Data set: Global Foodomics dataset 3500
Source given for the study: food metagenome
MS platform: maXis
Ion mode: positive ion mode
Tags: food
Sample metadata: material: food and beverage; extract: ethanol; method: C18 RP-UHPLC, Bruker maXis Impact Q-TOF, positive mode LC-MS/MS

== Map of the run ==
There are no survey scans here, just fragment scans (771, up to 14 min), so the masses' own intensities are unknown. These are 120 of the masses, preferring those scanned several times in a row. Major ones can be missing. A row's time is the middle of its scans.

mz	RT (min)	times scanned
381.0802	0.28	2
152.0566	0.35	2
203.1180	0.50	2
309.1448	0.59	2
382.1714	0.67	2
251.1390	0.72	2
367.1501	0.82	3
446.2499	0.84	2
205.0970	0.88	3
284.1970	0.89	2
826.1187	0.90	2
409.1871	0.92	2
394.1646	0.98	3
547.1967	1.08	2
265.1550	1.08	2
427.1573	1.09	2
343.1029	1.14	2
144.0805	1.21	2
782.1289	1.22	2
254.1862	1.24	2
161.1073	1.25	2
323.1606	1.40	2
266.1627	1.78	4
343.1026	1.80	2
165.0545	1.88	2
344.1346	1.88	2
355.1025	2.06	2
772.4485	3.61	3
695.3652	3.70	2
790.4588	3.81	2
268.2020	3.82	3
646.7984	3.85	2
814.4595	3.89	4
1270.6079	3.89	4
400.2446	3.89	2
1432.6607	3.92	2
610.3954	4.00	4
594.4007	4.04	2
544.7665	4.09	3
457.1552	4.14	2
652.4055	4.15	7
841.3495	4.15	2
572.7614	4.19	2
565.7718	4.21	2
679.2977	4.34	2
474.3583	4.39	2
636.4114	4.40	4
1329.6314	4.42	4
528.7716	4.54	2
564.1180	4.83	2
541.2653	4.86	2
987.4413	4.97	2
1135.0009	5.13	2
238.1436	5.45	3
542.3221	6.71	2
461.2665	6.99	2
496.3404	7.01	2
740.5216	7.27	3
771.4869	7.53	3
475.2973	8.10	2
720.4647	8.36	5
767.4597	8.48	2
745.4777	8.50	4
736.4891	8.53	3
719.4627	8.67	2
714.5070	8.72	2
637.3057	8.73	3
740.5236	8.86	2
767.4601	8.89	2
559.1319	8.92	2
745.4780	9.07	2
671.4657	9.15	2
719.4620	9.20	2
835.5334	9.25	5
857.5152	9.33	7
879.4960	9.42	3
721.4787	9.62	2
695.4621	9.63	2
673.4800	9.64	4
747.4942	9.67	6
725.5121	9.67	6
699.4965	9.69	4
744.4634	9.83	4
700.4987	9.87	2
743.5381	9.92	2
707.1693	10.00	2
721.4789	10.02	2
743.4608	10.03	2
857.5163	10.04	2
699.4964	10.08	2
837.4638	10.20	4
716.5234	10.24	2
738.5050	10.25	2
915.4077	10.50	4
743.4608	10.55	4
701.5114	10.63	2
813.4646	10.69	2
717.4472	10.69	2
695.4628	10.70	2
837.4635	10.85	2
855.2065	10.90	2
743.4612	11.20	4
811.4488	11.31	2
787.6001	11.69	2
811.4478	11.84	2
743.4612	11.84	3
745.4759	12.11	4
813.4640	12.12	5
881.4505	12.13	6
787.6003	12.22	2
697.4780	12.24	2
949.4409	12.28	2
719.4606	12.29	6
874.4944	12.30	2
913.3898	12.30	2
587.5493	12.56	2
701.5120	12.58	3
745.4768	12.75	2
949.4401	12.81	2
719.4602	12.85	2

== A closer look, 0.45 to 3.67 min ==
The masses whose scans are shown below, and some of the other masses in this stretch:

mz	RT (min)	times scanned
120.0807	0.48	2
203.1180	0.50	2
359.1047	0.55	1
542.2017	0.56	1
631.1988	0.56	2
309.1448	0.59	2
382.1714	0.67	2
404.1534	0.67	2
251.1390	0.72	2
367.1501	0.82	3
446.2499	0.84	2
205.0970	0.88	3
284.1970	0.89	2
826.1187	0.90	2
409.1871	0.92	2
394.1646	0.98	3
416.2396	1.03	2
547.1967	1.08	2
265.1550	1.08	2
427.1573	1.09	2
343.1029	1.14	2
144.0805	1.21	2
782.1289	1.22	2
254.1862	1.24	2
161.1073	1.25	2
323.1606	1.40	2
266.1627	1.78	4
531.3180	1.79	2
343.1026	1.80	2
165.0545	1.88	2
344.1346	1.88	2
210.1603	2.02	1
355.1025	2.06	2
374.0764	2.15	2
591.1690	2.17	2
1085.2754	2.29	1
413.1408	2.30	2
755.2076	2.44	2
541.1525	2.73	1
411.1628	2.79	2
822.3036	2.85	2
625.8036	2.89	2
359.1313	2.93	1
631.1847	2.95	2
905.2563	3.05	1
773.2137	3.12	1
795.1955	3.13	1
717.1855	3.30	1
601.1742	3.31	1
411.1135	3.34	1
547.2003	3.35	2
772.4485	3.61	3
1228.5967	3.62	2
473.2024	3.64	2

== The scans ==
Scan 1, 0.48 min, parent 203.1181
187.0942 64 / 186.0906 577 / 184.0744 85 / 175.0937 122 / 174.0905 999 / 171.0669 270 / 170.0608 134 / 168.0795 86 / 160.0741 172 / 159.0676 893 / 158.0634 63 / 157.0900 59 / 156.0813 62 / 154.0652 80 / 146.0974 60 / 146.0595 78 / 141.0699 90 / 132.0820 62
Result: Ion C12H15N2O+, likely [M+H]+ of C12H14N2O; structure open. (p = 0.99).
Peaks:
141.0699 = C11H9+
146.0595 = C9H8NO+
154.0652 = C11H8N+
156.0813 = C11H10N+
159.0676 = C10H9NO+•
171.0669 = C11H9NO+•
174.0905 = C11H12NO+
186.0906 = C12H12NO+
Candidates for C12H14N2O [M+H]+, with the chance of each:
24% 1-methyl-2,3,4,9-tetrahydro-1H-pyrido[3,4-b]indol-6-ol, CC1NCCc2c1[nH]c1ccc(O)cc21
13% Tetrahydroharmol, CC1NCCc2c1[nH]c1cc(O)ccc21
3% 1,2,3,4,5,6-hexahydroazepino[4,5-b]indol-10-ol, Oc1cccc2[nH]c3c(c12)CCNCC3
60% something else

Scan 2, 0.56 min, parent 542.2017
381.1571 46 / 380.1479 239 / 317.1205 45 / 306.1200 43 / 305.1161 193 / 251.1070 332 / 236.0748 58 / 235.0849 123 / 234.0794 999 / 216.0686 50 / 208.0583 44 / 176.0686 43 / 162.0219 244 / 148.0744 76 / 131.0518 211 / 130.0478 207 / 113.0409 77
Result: Ion C20H36N3O12S+, likely [M+H]+ of C20H35N3O12S; structure open. (p = 0.95).
Peaks:
113.0409 = C6H9S+
131.0518 = C6H11OS+
162.0219 = C5H8NO3S+
216.0686 = C9H14NO3S+
234.0794 = C9H16NO4S+
251.1070 = C17H15O2+
305.1161 = C12H21N2O5S+
317.1205 = C18H21O3S+
380.1479 = C14H26N3O7S+
381.1571 = C16H29O8S+

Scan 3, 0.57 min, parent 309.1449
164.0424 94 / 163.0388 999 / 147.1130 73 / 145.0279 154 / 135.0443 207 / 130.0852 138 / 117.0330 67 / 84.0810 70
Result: C15H20N2O5, [M+H]+: Caffeoyl lysine or an isomer (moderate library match). NC(CCCCNC(=O)C=Cc1ccc(O)c(O)c1)C(=O)O.
Peaks:
84.0810 = C5H10N+
117.0330 = C8H5O+
130.0852 = C6H12NO2+
135.0443 = C8H7O2+
145.0279 = C9H5O2+
147.1130 = C6H15N2O2+
163.0388 = C9H7O3+

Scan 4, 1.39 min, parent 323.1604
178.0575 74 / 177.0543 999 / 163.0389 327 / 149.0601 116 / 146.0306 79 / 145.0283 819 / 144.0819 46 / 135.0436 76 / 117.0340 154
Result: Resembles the [M+H]+ spectrum of Feruloylputrescine (COc1cc(C=CC(=O)NCCCCN)ccc1O, m/z 265.1547); the precursor differs by +C2H2O2. 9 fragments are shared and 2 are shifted. Formula C16H22N2O5, [M+H]+. The link is tentative.
Peaks:
117.0340 = C8H5O+
135.0436 = C8H7O2+
145.0283 = C9H5O2+
149.0601 = C9H9O2+
163.0389 = C9H7O3+
177.0543 = C10H9O3+

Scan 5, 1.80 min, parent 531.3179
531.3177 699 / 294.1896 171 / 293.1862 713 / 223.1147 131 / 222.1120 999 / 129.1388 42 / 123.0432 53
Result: Likely Kukoamine A, O=C(CCc1ccc(O)c(O)c1)NCCCNCCCCNCCCNC(=O)CCc1ccc(O)c(O)c1 (C28H42N4O6, [M+H]+). (p = 0.79). Likely class: Phenols.
Peaks:
123.0432 = C7H7O2+
129.1388 = C7H17N2+
222.1120 = C12H16NO3+
293.1862 = C16H25N2O3+
531.3177 = C28H43N4O6+ precursor
Candidates for C28H42N4O6 [M+H]+, with the chance of each:
79% Kukoamine A, O=C(CCc1ccc(O)c(O)c1)NCCCNCCCCNCCCNC(=O)CCc1ccc(O)c(O)c1
14% Kukoamine B, NCCCN(CCCCNCCCNC(=O)CCc1ccc(O)c(O)c1)C(=O)CCc1ccc(O)c(O)c1
7% something else

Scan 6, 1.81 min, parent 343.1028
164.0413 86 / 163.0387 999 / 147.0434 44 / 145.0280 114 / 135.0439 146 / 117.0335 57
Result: Tentatively Caffeic acid hexoside, O=C(C=Cc1ccc(O)c(O)c1)OC1OC(CO)C(O)C(O)C1O or a related isomer (C15H18O9, [M+H]+). (p = 0.60).
Peaks:
117.0335 = C8H5O+
135.0439 = C8H7O2+
145.0280 = C9H5O2+
147.0434 = C9H7O2+
163.0387 = C9H7O3+

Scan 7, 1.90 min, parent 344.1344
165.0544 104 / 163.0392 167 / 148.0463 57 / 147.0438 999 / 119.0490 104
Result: Tentatively Coumaroyl Hexoside, O=C(C=Cc1ccc(O)cc1)OC1OC(CO)C(O)C(O)C1O or a related isomer (C15H18O8, [M+NH4]+). (p = 0.56).
Peaks:
119.0490 = C8H7O+
147.0438 = C9H7O2+
163.0392 = C9H7O3+
165.0544 = C9H9O3+

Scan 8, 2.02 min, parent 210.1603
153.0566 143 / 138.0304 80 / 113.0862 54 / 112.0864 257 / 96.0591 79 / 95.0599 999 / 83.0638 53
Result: Ion C11H20N3O+, likely [M+H]+ of C11H19N3O; structure open. (p = 0.99).
Peaks:
95.0599 = C5H7N2+
112.0864 = C5H10N3+

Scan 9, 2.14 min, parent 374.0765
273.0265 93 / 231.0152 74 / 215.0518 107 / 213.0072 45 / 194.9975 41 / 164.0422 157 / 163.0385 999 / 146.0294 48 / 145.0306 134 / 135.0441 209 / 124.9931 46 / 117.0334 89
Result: Unknown.

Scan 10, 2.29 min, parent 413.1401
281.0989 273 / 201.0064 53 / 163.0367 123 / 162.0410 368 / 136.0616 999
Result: Likely N6-Threonylcarbamoyladenosine, CC(O)C(NC(=O)Nc1ncnc2c1ncn2C1OC(CO)C(O)C1O)C(=O)O (C15H20N6O8, [M+H]+). (p = 0.79).
Peaks:
136.0616 = C5H6N5+ protonated adenine
162.0410 = C6H4N5O+
281.0989 = C10H13N6O4+
Candidates for C15H20N6O8 [M+H]+, with the chance of each:
79% N6-Threonylcarbamoyladenosine, CC(O)C(NC(=O)Nc1ncnc2c1ncn2C1OC(CO)C(O)C1O)C(=O)O
21% something else

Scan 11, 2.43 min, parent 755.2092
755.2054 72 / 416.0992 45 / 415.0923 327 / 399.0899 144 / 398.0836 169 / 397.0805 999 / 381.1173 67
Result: Tentative formulas, best first: C39H35N2O14+, score 0.23.

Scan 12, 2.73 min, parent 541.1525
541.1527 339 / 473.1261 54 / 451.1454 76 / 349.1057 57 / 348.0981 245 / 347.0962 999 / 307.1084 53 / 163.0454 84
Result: Ion C22H30NaO14+, likely [M+Na]+ of C22H30O14; structure open. (p = 0.97).
Peaks:
347.0962 = C14H19O10+
349.1057 = C21H17O5+
451.1454 = C18H27O13+
473.1261 = C18H26NaO13+
541.1527 = C22H30NaO14+ precursor

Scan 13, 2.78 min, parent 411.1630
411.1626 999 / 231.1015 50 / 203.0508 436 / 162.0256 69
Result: Composition C18H28NaO9+; not identified further. This scan alone may not settle the call.

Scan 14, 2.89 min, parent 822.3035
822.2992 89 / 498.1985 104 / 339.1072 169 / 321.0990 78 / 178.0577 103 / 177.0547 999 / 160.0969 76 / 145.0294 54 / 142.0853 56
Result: Losses from the precursor: C12H20O10 to 498.1985. Low-mass fragments fit 160.0969 C7H14NO3+.

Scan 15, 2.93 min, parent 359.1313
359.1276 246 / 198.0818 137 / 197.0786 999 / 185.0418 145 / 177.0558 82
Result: Ion C14H24NaO9+, likely [M+Na]+ of C14H24O9; structure open. (p = 0.99).
Peaks:
185.0418 = C6H10NaO5+
197.0786 = C8H14NaO4+
359.1276 = C14H24NaO9+ precursor

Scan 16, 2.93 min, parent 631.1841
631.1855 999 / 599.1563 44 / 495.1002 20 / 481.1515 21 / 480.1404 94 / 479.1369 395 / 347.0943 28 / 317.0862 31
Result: Ion C25H36NaO17+, likely [M+Na]+ of C25H36O17; structure open. (p = 0.96).
Peaks:
317.0862 = C13H17O9+
347.0943 = C12H20NaO10+
479.1369 = C17H28NaO14+
481.1515 = C17H30NaO14+
599.1563 = C24H32NaO16+
631.1855 = C25H36NaO17+ precursor

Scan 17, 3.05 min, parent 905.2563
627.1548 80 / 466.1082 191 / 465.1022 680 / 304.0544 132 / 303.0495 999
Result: Ion C38H49O25+, likely [M+H]+ of C38H48O25; structure open. (p = 0.97).
Peaks:
303.0495 = C15H11O7+
465.1022 = C21H21O12+
627.1548 = C27H31O17+

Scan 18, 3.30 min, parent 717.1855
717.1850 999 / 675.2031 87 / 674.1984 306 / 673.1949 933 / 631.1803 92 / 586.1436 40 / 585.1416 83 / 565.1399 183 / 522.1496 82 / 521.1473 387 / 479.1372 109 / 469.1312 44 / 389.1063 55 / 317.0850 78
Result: Ion C28H38NaO20+, likely [M+Na]+ of C28H38O20; structure open. (p = 0.97).
Peaks:
317.0850 = C11H18NaO9+
469.1312 = C19H26NaO12+
521.1473 = C19H30NaO15+
565.1399 = C22H29O17+
585.1416 = C23H30NaO16+
673.1949 = C27H38NaO18+
717.1850 = C28H38NaO20+ precursor

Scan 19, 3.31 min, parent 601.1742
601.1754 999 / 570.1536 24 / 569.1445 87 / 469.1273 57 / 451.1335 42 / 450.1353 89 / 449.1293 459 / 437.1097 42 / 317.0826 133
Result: Ion C24H34NaO16+, likely [M+Na]+ of C24H34O16; structure open. (p = 0.93).
Peaks:
449.1293 = C18H25O13+
601.1754 = C24H34NaO16+ precursor

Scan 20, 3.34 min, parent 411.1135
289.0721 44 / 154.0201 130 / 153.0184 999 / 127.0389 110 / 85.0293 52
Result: Best ion formula, uncertain: C15H23O13+. This scan alone may not settle the call. (p = 0.78).
Peaks:
127.0389 = C6H7O3+
153.0184 = C7H5O4+
Candidates for C15H24O14 [M+H-H2O]+, with the chance of each:
8% O=C(O)CC(=O)OCC1OC(OC2C(CO)OC(O)C(O)C2O)C(O)C(O)C1O (in silico)
4% O=C(O)CC(=O)OCC1OC(OCC2OC(O)C(O)C(O)C2O)C(O)C(O)C1O (in silico)
88% something else

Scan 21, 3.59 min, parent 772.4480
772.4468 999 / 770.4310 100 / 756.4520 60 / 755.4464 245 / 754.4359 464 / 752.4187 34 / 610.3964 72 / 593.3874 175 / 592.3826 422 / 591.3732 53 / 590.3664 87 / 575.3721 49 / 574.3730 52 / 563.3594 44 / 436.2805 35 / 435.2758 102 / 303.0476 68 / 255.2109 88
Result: Ion C39H66NO14+, likely [M+H]+ of C39H65NO14; structure open. (p = 0.82).
Peaks:
255.2109 = C19H27+
574.3730 = C33H52NO7+
575.3721 = C37H51O5+
590.3664 = C33H52NO8+
591.3732 = C30H55O11+
592.3826 = C33H54NO8+
610.3964 = C33H56NO9+
754.4359 = C39H64NO13+
755.4464 = C39H65NO13+•
772.4468 = C39H66NO14+ precursor

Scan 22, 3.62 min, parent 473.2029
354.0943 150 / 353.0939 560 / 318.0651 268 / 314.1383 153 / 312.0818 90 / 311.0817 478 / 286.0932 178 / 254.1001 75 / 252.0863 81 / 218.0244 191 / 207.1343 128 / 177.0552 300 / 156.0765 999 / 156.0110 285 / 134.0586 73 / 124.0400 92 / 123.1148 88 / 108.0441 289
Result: Composition C22H33O11+; not identified further. This scan alone may not settle the call. Much of the strong signal is not assigned to this ion.

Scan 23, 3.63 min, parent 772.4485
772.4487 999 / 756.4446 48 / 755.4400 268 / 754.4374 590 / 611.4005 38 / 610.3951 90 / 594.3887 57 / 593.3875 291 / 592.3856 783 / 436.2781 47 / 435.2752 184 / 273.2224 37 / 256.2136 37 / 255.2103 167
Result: Ion C39H66NO14+, likely [M+H]+ of C39H65NO14; structure open. (p = 0.84).
Peaks:
255.2103 = C19H27+
592.3856 = C33H54NO8+
610.3951 = C33H56NO9+
754.4374 = C39H64NO13+
772.4487 = C39H66NO14+ precursor

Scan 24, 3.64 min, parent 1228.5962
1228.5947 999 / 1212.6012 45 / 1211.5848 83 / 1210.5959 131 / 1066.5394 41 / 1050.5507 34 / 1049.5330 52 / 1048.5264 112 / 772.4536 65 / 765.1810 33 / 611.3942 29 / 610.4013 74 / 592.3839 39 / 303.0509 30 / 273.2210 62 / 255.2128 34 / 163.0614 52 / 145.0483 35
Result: Ion C56H94NO28+, likely [M+H]+ of C56H93NO28; structure open.

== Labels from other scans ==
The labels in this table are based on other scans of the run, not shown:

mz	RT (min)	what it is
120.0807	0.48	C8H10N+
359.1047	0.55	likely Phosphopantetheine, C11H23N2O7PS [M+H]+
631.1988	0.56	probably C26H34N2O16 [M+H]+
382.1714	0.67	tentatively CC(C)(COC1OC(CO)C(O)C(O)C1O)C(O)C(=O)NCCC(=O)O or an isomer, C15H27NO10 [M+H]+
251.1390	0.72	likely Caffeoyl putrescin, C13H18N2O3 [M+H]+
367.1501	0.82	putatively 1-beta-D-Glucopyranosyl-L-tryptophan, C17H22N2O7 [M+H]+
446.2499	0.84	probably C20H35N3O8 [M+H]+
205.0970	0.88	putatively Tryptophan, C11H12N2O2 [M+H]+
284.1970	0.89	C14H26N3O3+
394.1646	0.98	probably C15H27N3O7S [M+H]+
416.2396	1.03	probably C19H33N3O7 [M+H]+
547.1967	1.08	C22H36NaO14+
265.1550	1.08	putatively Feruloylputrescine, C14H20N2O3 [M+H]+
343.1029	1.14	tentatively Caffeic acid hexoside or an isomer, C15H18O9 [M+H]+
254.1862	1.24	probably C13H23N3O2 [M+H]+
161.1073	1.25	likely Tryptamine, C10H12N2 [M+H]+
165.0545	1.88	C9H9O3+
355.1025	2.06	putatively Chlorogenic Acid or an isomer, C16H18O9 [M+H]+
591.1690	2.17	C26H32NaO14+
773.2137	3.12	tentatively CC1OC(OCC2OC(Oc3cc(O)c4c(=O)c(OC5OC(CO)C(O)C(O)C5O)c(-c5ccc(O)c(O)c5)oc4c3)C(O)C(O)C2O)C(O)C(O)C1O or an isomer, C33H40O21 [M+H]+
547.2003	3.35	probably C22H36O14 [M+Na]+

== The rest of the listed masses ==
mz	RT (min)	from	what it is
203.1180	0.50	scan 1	probably C12H14N2O [M+H]+
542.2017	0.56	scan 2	probably C20H35N3O12S [M+H]+
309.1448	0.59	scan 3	tentatively Caffeoyl lysine or an isomer, C15H20N2O5 [M+H]+
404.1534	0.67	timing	probably [M+Na]+ of the molecule that gives 382.1714 (C15H27NO10)
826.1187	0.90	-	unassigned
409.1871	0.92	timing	probably [2M+H]+ of the molecule that gives 205.0970 (putatively Tryptophan)
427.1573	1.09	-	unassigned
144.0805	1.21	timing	probably [M+H-NH3]+ of the molecule that gives 161.1073 (likely Tryptamine)
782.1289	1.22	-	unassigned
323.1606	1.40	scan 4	probably C16H22N2O5 [M+H]+
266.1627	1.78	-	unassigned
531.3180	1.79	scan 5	likely Kukoamine A, C28H42N4O6 [M+H]+
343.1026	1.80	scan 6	tentatively Caffeic acid hexoside or an isomer, C15H18O9 [M+H]+
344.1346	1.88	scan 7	tentatively Coumaroyl Hexoside or an isomer, C15H18O8 [M+NH4]+
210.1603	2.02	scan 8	probably C11H19N3O [M+H]+
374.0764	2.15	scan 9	unassigned
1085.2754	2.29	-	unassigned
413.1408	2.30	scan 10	likely N6-Threonylcarbamoyladenosine, C15H20N6O8 [M+H]+
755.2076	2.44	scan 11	unassigned
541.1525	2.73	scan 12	probably C22H30O14 [M+Na]+
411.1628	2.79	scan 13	probably C18H28NaO9+
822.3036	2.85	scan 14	unassigned
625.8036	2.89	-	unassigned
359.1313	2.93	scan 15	probably C14H24O9 [M+Na]+
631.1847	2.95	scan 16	probably C25H36O17 [M+Na]+
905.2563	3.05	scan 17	probably C38H48O25 [M+H]+
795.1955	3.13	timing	probably [M+Na]+ of the molecule that gives 773.2137 (C33H40O21)
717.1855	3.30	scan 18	probably C28H38O20 [M+Na]+
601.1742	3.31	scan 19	probably C24H34O16 [M+Na]+
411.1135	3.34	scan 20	tentatively C15H23O13+
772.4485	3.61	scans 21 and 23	probably C39H65NO14 [M+H]+
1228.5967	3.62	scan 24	probably C56H93NO28 [M+H]+
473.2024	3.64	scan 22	probably C22H33O11+ (the spectrum may be mixed)

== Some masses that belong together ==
- At 0.67 min, 2 masses probably come from one molecule, tentatively CC(C)(COC1OC(CO)C(O)C(O)C1O)C(O)C(=O)NCCC(=O)O or an isomer (C15H27NO10): 382.1714 [M+H]+ and 404.1534 [M+Na]+.
- At 0.88 min, 2 masses probably come from one molecule, putatively Tryptophan (C11H12N2O2): 205.0970 [M+H]+ and 409.1871 [2M+H]+.
- At 1.25 min, 2 masses probably come from one molecule, likely Tryptamine (C10H12N2): 161.1073 [M+H]+ and 144.0805 [M+H-NH3]+.
- At 3.12 min, 2 masses probably come from one molecule, tentatively CC1OC(OCC2OC(Oc3cc(O)c4c(=O)c(OC5OC(CO)C(O)C(O)C5O)c(-c5ccc(O)c(O)c5)oc4c3)C(O)C(O)C2O)C(O)C(O)C1O or an isomer (C33H40O21): 773.2137 [M+H]+ and 795.1955 [M+Na]+.